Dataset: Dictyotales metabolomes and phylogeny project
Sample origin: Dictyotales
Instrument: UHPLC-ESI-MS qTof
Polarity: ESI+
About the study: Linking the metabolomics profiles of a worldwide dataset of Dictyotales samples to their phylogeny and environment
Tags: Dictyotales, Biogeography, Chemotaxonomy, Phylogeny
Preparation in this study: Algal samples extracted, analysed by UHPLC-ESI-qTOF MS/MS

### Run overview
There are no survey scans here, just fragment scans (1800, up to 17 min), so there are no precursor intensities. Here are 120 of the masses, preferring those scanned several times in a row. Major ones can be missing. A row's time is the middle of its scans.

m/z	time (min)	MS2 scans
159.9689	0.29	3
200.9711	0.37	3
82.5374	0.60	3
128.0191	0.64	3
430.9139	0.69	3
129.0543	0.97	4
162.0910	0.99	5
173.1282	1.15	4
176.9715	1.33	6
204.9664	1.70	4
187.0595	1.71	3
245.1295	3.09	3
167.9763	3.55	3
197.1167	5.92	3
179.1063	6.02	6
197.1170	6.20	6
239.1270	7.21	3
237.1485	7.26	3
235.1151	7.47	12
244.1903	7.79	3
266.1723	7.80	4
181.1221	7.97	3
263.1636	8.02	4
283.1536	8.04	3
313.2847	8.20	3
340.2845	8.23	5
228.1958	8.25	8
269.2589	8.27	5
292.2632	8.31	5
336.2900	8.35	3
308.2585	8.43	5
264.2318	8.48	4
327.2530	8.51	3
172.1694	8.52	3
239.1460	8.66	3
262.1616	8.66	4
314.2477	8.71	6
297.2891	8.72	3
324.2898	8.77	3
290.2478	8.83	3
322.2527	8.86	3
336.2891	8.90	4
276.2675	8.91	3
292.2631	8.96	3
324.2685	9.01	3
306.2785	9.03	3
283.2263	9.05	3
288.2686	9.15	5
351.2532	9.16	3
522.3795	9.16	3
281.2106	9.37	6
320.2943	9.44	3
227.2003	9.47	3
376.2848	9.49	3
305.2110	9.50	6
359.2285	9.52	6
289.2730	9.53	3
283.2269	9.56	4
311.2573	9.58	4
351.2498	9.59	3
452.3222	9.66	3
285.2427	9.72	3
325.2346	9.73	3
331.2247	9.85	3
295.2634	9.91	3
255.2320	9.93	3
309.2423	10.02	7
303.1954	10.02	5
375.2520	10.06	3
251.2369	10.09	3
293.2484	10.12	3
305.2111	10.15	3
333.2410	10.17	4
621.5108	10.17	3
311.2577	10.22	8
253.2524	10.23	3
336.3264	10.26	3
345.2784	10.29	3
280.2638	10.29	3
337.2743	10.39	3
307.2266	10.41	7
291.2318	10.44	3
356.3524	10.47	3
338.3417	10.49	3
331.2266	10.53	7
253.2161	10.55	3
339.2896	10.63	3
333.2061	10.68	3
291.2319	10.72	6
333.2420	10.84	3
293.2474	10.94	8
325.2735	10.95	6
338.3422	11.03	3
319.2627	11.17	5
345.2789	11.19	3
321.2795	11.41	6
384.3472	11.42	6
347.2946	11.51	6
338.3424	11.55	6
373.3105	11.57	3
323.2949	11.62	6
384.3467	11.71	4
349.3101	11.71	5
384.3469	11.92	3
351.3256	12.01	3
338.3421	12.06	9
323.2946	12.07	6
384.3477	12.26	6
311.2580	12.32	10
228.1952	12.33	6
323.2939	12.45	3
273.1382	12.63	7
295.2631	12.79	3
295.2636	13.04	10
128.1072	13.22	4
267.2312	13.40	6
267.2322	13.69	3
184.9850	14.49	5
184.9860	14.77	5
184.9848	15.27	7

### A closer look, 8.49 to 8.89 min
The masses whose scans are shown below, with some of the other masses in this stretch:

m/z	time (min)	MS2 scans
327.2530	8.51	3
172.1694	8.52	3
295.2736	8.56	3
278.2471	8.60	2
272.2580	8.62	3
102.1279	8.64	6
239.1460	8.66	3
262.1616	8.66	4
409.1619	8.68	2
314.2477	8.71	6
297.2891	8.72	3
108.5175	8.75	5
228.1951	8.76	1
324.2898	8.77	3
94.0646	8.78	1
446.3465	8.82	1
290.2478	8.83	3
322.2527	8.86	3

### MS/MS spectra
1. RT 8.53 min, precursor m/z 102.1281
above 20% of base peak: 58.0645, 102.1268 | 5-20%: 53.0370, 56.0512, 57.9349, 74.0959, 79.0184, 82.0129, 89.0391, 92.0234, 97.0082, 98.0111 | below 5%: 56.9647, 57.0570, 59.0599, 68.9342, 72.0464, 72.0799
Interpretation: Ion formula probably C6H16N+.
Fragment ions:
102.1268: C6H16N+ (precursor)
74.0959: C4H12N+ (C2H4 lost)
72.0799: C4H10N+ (C2H6 lost)
58.0645: C3H8N+ (C3H8 lost)
Chance of each structure for C6H15N [M+H]+:
0.39 Triethylamine, CCN(CC)CC
0.05 hexylamine, CCCCCCN
0.56 something else

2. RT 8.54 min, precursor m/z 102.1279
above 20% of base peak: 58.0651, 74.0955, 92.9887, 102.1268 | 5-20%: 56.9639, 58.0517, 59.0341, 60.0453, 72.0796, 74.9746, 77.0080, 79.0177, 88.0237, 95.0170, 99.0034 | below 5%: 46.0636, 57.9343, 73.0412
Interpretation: C6H16N+; most likely C6H15N as [M+H]+. No structure assigned.

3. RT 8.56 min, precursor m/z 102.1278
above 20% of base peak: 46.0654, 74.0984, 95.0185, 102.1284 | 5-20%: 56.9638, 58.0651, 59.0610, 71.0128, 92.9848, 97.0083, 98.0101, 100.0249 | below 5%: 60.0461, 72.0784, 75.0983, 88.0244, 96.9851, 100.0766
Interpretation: C6H16N+; most likely C6H15N as [M+H]+. No structure assigned.

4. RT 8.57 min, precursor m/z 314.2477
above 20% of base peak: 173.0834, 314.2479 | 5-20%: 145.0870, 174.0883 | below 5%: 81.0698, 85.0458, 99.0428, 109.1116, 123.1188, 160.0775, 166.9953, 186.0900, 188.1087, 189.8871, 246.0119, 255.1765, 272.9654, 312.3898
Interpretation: Ion formula probably C21H32NO+. This scan alone may not settle the call.
Fragment ions:
314.2479: C21H32NO+ (precursor)
173.0834: C11H11NO+•

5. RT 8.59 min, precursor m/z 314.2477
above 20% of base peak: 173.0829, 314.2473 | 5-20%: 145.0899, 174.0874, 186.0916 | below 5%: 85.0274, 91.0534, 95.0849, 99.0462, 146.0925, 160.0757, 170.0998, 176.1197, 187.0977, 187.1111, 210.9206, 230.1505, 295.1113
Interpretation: Candidate ion formulas, none certain: C21H32NO+, score 0.76. The first would be C21H31NO as [M+H]+.

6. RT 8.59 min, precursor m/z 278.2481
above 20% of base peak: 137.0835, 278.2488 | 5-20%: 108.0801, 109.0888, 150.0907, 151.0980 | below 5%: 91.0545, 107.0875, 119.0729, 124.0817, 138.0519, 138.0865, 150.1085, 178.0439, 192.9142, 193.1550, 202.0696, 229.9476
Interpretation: Composition C18H32NO+; not identified further.
Fragment ions:
278.2488: C18H32NO+ (precursor)
150.0907: C9H12NO+ (C9H20 lost)
137.0835: C8H11NO+•
108.0801: C7H10N+ (C11H22O lost)
Chance of each structure for C18H31NO [M+H]+:
0.12 2,3-dimethyl-6-undecyl-1H-pyridin-4-one, CCCCCCCCCCCc1cc(=O)c(C)c(C)[nH]1
0.88 something else

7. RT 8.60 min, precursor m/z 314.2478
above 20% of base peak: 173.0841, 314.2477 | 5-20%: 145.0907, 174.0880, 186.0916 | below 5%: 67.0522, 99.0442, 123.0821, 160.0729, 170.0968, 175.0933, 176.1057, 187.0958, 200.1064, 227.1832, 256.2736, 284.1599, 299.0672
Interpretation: Candidate ion formulas, none certain: C21H32NO+, score 0.76. The first would be C21H31NO as [M+H]+.

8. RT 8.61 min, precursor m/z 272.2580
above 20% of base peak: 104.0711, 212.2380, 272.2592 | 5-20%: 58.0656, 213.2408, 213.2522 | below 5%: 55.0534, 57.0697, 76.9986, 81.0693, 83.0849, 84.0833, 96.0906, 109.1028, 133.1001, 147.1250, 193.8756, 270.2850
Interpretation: C16H34NO2+; most likely C16H33NO2 as [M+H]+. No structure assigned. Likely class: Carboxylic acids and derivatives.
Fragment ions:
272.2592: C16H34NO2+ (precursor)
212.2380: C14H30N+ (C2H4O2 lost)
104.0711: C4H10NO2+ (C12H24 lost)
83.0849: C6H11+ (C10H23NO2 lost)
81.0693: C6H9+
58.0656: C3H8N+
57.0697: C4H9+
55.0534: C4H7+
Chance of each structure for C16H33NO2 [M+H]+:
0.09 2-(Dodecyldimethylammonio)acetate, CCCCCCCCCCCC[N+](C)(C)CC(=O)[O-]
0.07 methyl 2-(dodecylamino)propanoate, CCCCCCCCCCCCNC(C)C(=O)OC
0.84 something else

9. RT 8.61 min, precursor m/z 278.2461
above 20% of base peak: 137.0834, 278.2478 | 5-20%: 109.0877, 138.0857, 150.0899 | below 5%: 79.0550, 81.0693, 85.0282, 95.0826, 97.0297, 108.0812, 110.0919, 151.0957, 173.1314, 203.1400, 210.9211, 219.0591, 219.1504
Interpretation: Composition C18H32NO+; not identified further. This scan alone may not settle the call.
Fragment ions:
278.2478: C18H32NO+ (precursor)
137.0834: C8H11NO+•
108.0812: C7H10N+ (C11H22O lost)
81.0693: C6H9+ (C12H23NO lost)
79.0550: C6H7+ (C12H25NO lost)
Chance of each structure for C18H31NO [M+H]+:
0.11 2,3-dimethyl-6-undecyl-1H-pyridin-4-one, CCCCCCCCCCCc1cc(=O)c(C)c(C)[nH]1
0.89 something else

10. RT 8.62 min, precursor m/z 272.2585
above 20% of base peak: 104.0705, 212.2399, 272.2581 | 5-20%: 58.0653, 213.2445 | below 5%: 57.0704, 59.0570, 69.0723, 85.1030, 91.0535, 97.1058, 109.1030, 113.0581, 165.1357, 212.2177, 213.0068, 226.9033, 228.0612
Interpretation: C16H34NO2+; most likely C16H33NO2 as [M+H]+. No structure assigned. Likely class: Carboxylic acids and derivatives.
Fragment ions:
272.2581: C16H34NO2+ (precursor)
104.0705: C4H10NO2+ (C12H24 lost)
91.0535: C7H7+
58.0653: C3H8N+
57.0704: C4H9+

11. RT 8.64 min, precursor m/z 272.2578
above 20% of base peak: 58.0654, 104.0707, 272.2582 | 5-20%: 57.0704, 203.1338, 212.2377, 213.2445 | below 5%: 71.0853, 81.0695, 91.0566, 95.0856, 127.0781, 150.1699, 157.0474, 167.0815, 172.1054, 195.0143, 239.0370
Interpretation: C16H34NO2+; most likely C16H33NO2 as [M+H]+. No structure assigned. Likely class: Carboxylic acids and derivatives.
Fragment ions:
272.2582: C16H34NO2+ (precursor)
212.2377: C14H30N+ (C2H4O2 lost)
104.0707: C4H10NO2+ (C12H24 lost)
95.0856: C7H11+
81.0695: C6H9+
71.0853: C5H11+
58.0654: C3H8N+
57.0704: C4H9+
Chance of each structure for C16H33NO2 [M+H]+:
0.23 2-(Dodecyldimethylammonio)acetate, CCCCCCCCCCCC[N+](C)(C)CC(=O)[O-]
0.77 something else

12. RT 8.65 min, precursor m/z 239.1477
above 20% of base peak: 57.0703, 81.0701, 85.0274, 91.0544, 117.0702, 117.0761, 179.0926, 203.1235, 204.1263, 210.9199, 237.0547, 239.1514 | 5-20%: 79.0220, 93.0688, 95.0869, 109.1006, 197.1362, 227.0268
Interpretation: By mass alone: 109.1006 C8H13+, 91.0544 C7H7+, 81.0701 C6H9+, 57.0703 C4H9+.

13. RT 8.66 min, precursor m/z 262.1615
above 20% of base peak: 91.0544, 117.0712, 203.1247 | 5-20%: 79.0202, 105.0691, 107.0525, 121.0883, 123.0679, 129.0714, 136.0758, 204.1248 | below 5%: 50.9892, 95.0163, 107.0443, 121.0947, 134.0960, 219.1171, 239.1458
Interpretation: By mass alone: 105.0691 C8H9+, 91.0544 C7H7+.

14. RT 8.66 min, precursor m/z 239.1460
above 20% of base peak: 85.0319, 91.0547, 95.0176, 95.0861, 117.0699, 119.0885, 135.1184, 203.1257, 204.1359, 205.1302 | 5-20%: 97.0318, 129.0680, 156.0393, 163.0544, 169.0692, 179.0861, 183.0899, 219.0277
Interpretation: Losses from the precursor: 2 H2O to 203.1257. By mass alone: 95.0861 C7H11+, 91.0547 C7H7+.

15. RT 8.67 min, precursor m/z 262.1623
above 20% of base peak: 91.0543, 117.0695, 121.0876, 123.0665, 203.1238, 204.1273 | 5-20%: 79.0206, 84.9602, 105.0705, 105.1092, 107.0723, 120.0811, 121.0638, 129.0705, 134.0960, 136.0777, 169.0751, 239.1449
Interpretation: By mass alone: 134.0960 C9H12N+, 129.0705 C10H9+, 120.0811 C8H10N+, 117.0695 C9H9+, 105.0705 C8H9+, 91.0543 C7H7+.

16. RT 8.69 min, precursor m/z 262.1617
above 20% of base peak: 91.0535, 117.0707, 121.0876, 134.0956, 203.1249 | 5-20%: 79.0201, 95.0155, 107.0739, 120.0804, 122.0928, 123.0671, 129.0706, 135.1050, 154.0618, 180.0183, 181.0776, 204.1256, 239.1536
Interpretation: By mass alone: 134.0956 C9H12N+, 129.0706 C10H9+, 120.0804 C8H10N+, 117.0707 C9H9+, 91.0535 C7H7+.

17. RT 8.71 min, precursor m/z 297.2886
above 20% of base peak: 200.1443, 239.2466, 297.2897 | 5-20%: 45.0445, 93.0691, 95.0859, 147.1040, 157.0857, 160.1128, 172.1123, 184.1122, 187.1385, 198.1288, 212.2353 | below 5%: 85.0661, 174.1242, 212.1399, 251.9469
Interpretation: Ion formula probably C18H37N2O+. The call may need more than this one scan.

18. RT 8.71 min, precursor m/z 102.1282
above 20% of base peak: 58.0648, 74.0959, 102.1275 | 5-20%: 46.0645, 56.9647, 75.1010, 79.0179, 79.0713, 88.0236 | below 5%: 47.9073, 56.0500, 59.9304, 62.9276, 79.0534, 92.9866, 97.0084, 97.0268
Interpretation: [M+H]+ of C6H15N; best candidate, uncertain: Triethylamine, CCN(CC)CC. Likely class: Organonitrogen compounds.
Fragment ions:
102.1275: C6H16N+ (precursor)
74.0959: C4H12N+ (C2H4 lost)
58.0648: C3H8N+ (C3H8 lost)
46.0645: C2H8N+ (C4H8 lost)
Chance of each structure for C6H15N [M+H]+:
0.61 Triethylamine, CCN(CC)CC
0.39 something else

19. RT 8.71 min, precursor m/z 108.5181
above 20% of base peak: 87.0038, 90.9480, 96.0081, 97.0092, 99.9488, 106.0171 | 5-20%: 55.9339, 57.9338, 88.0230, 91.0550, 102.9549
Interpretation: No confident match or formula.

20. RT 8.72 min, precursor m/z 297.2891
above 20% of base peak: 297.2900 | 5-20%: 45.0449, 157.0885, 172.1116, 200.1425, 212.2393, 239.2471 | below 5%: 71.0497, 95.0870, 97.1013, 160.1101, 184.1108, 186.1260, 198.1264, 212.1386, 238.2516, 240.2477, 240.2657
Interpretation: By mass alone: 97.1013 C7H13+, 71.0497 C4H7O+.

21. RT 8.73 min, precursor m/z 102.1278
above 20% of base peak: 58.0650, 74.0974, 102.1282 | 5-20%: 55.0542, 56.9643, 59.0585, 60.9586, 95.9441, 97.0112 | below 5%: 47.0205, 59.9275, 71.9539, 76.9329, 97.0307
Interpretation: [M+H]+ of C6H15N; best candidate, uncertain: Triethylamine, CCN(CC)CC. This scan alone may not settle the call.
Fragment ions:
102.1282: C6H16N+ (precursor)
74.0974: C4H12N+ (C2H4 lost)
58.0650: C3H8N+ (C3H8 lost)
55.0542: C4H7+
Chance of each structure for C6H15N [M+H]+:
0.61 Triethylamine, CCN(CC)CC
0.39 something else

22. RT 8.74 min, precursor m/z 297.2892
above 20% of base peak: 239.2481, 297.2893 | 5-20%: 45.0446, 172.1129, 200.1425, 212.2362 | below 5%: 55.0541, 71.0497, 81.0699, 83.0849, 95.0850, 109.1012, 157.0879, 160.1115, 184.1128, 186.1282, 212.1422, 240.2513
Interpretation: Ion formula probably C18H37N2O+. The call may need more than this one scan.
Fragment ions:
297.2893: C18H37N2O+ (precursor)
239.2481: C15H31N2+ (C3H6O lost)
212.2362: C14H30N+ (C4H7NO lost)
109.1012: C8H13+ (C10H24N2O lost)
95.0850: C7H11+
83.0849: C6H11+
81.0699: C6H9+
71.0497: C4H7O+
55.0541: C4H7+

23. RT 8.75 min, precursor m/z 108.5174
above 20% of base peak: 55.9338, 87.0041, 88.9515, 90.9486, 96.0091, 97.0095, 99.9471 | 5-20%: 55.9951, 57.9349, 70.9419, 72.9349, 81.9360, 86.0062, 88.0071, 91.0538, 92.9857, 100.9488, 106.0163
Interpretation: Unassigned.

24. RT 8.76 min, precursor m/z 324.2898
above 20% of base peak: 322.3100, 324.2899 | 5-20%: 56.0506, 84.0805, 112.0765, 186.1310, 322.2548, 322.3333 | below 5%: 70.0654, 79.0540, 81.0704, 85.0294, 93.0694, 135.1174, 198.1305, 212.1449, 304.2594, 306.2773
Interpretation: Ion formula probably C20H38NO2+.

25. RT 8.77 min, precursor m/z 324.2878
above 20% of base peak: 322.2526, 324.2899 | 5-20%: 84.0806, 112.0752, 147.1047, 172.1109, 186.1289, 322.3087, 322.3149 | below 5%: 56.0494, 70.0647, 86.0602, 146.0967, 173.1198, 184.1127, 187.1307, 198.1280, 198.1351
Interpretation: Ion formula probably C20H38NO2+. This scan alone may not settle the call.

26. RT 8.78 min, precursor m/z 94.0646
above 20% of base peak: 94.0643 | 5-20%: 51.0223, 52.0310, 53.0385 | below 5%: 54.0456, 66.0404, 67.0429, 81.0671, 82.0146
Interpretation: Composition C6H8N+; not identified further.
Fragment ions:
94.0643: C6H8N+ (precursor)
53.0385: C4H5+ (C2H3N lost)
51.0223: C4H3+ (C2H5N lost)

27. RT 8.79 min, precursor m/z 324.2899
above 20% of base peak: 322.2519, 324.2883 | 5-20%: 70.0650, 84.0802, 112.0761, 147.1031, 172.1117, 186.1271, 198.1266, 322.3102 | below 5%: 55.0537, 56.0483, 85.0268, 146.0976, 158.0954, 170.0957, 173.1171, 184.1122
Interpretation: Ion formula probably C20H38NO2+. This scan alone may not settle the call.

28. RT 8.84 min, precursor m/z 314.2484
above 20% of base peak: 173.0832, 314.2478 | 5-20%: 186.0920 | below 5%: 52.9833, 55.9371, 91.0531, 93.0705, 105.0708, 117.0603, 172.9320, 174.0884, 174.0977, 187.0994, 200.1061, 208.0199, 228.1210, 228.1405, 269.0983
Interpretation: Candidate ion formulas, none certain: C21H32NO+, score 0.73. The first would be C21H31NO as [M+H]+.

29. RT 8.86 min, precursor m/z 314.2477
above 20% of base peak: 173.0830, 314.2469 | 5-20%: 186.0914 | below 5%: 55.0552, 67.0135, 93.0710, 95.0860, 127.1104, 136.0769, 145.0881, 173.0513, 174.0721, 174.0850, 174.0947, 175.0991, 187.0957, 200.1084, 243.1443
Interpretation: Candidate ion formulas, none certain: C21H32NO+, score 0.69. The first would be C21H31NO as [M+H]+.

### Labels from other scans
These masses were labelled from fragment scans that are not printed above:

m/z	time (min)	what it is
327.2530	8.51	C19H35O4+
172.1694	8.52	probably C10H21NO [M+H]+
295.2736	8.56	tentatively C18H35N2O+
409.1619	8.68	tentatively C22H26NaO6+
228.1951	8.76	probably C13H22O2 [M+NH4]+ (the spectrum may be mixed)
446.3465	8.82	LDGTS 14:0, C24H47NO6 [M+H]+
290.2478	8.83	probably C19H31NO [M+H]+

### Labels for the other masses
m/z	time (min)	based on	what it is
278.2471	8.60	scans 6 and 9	C18H32NO+
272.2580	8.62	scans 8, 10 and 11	probably C16H33NO2 [M+H]+
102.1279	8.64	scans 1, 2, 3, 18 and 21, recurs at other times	tentatively Triethylamine, C6H15N [M+H]+, usually a lab contaminant (perhaps background, or a peak's tail)
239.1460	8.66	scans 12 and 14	unknown
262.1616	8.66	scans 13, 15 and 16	unknown
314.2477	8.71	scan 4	tentatively C21H32NO+
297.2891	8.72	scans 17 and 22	tentatively C18H37N2O+
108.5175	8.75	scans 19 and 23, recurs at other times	unknown (perhaps background, or a peak's tail)
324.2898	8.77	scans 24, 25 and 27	tentatively C20H38NO2+
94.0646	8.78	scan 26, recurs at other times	C6H8N+ (perhaps background, or a peak's tail)
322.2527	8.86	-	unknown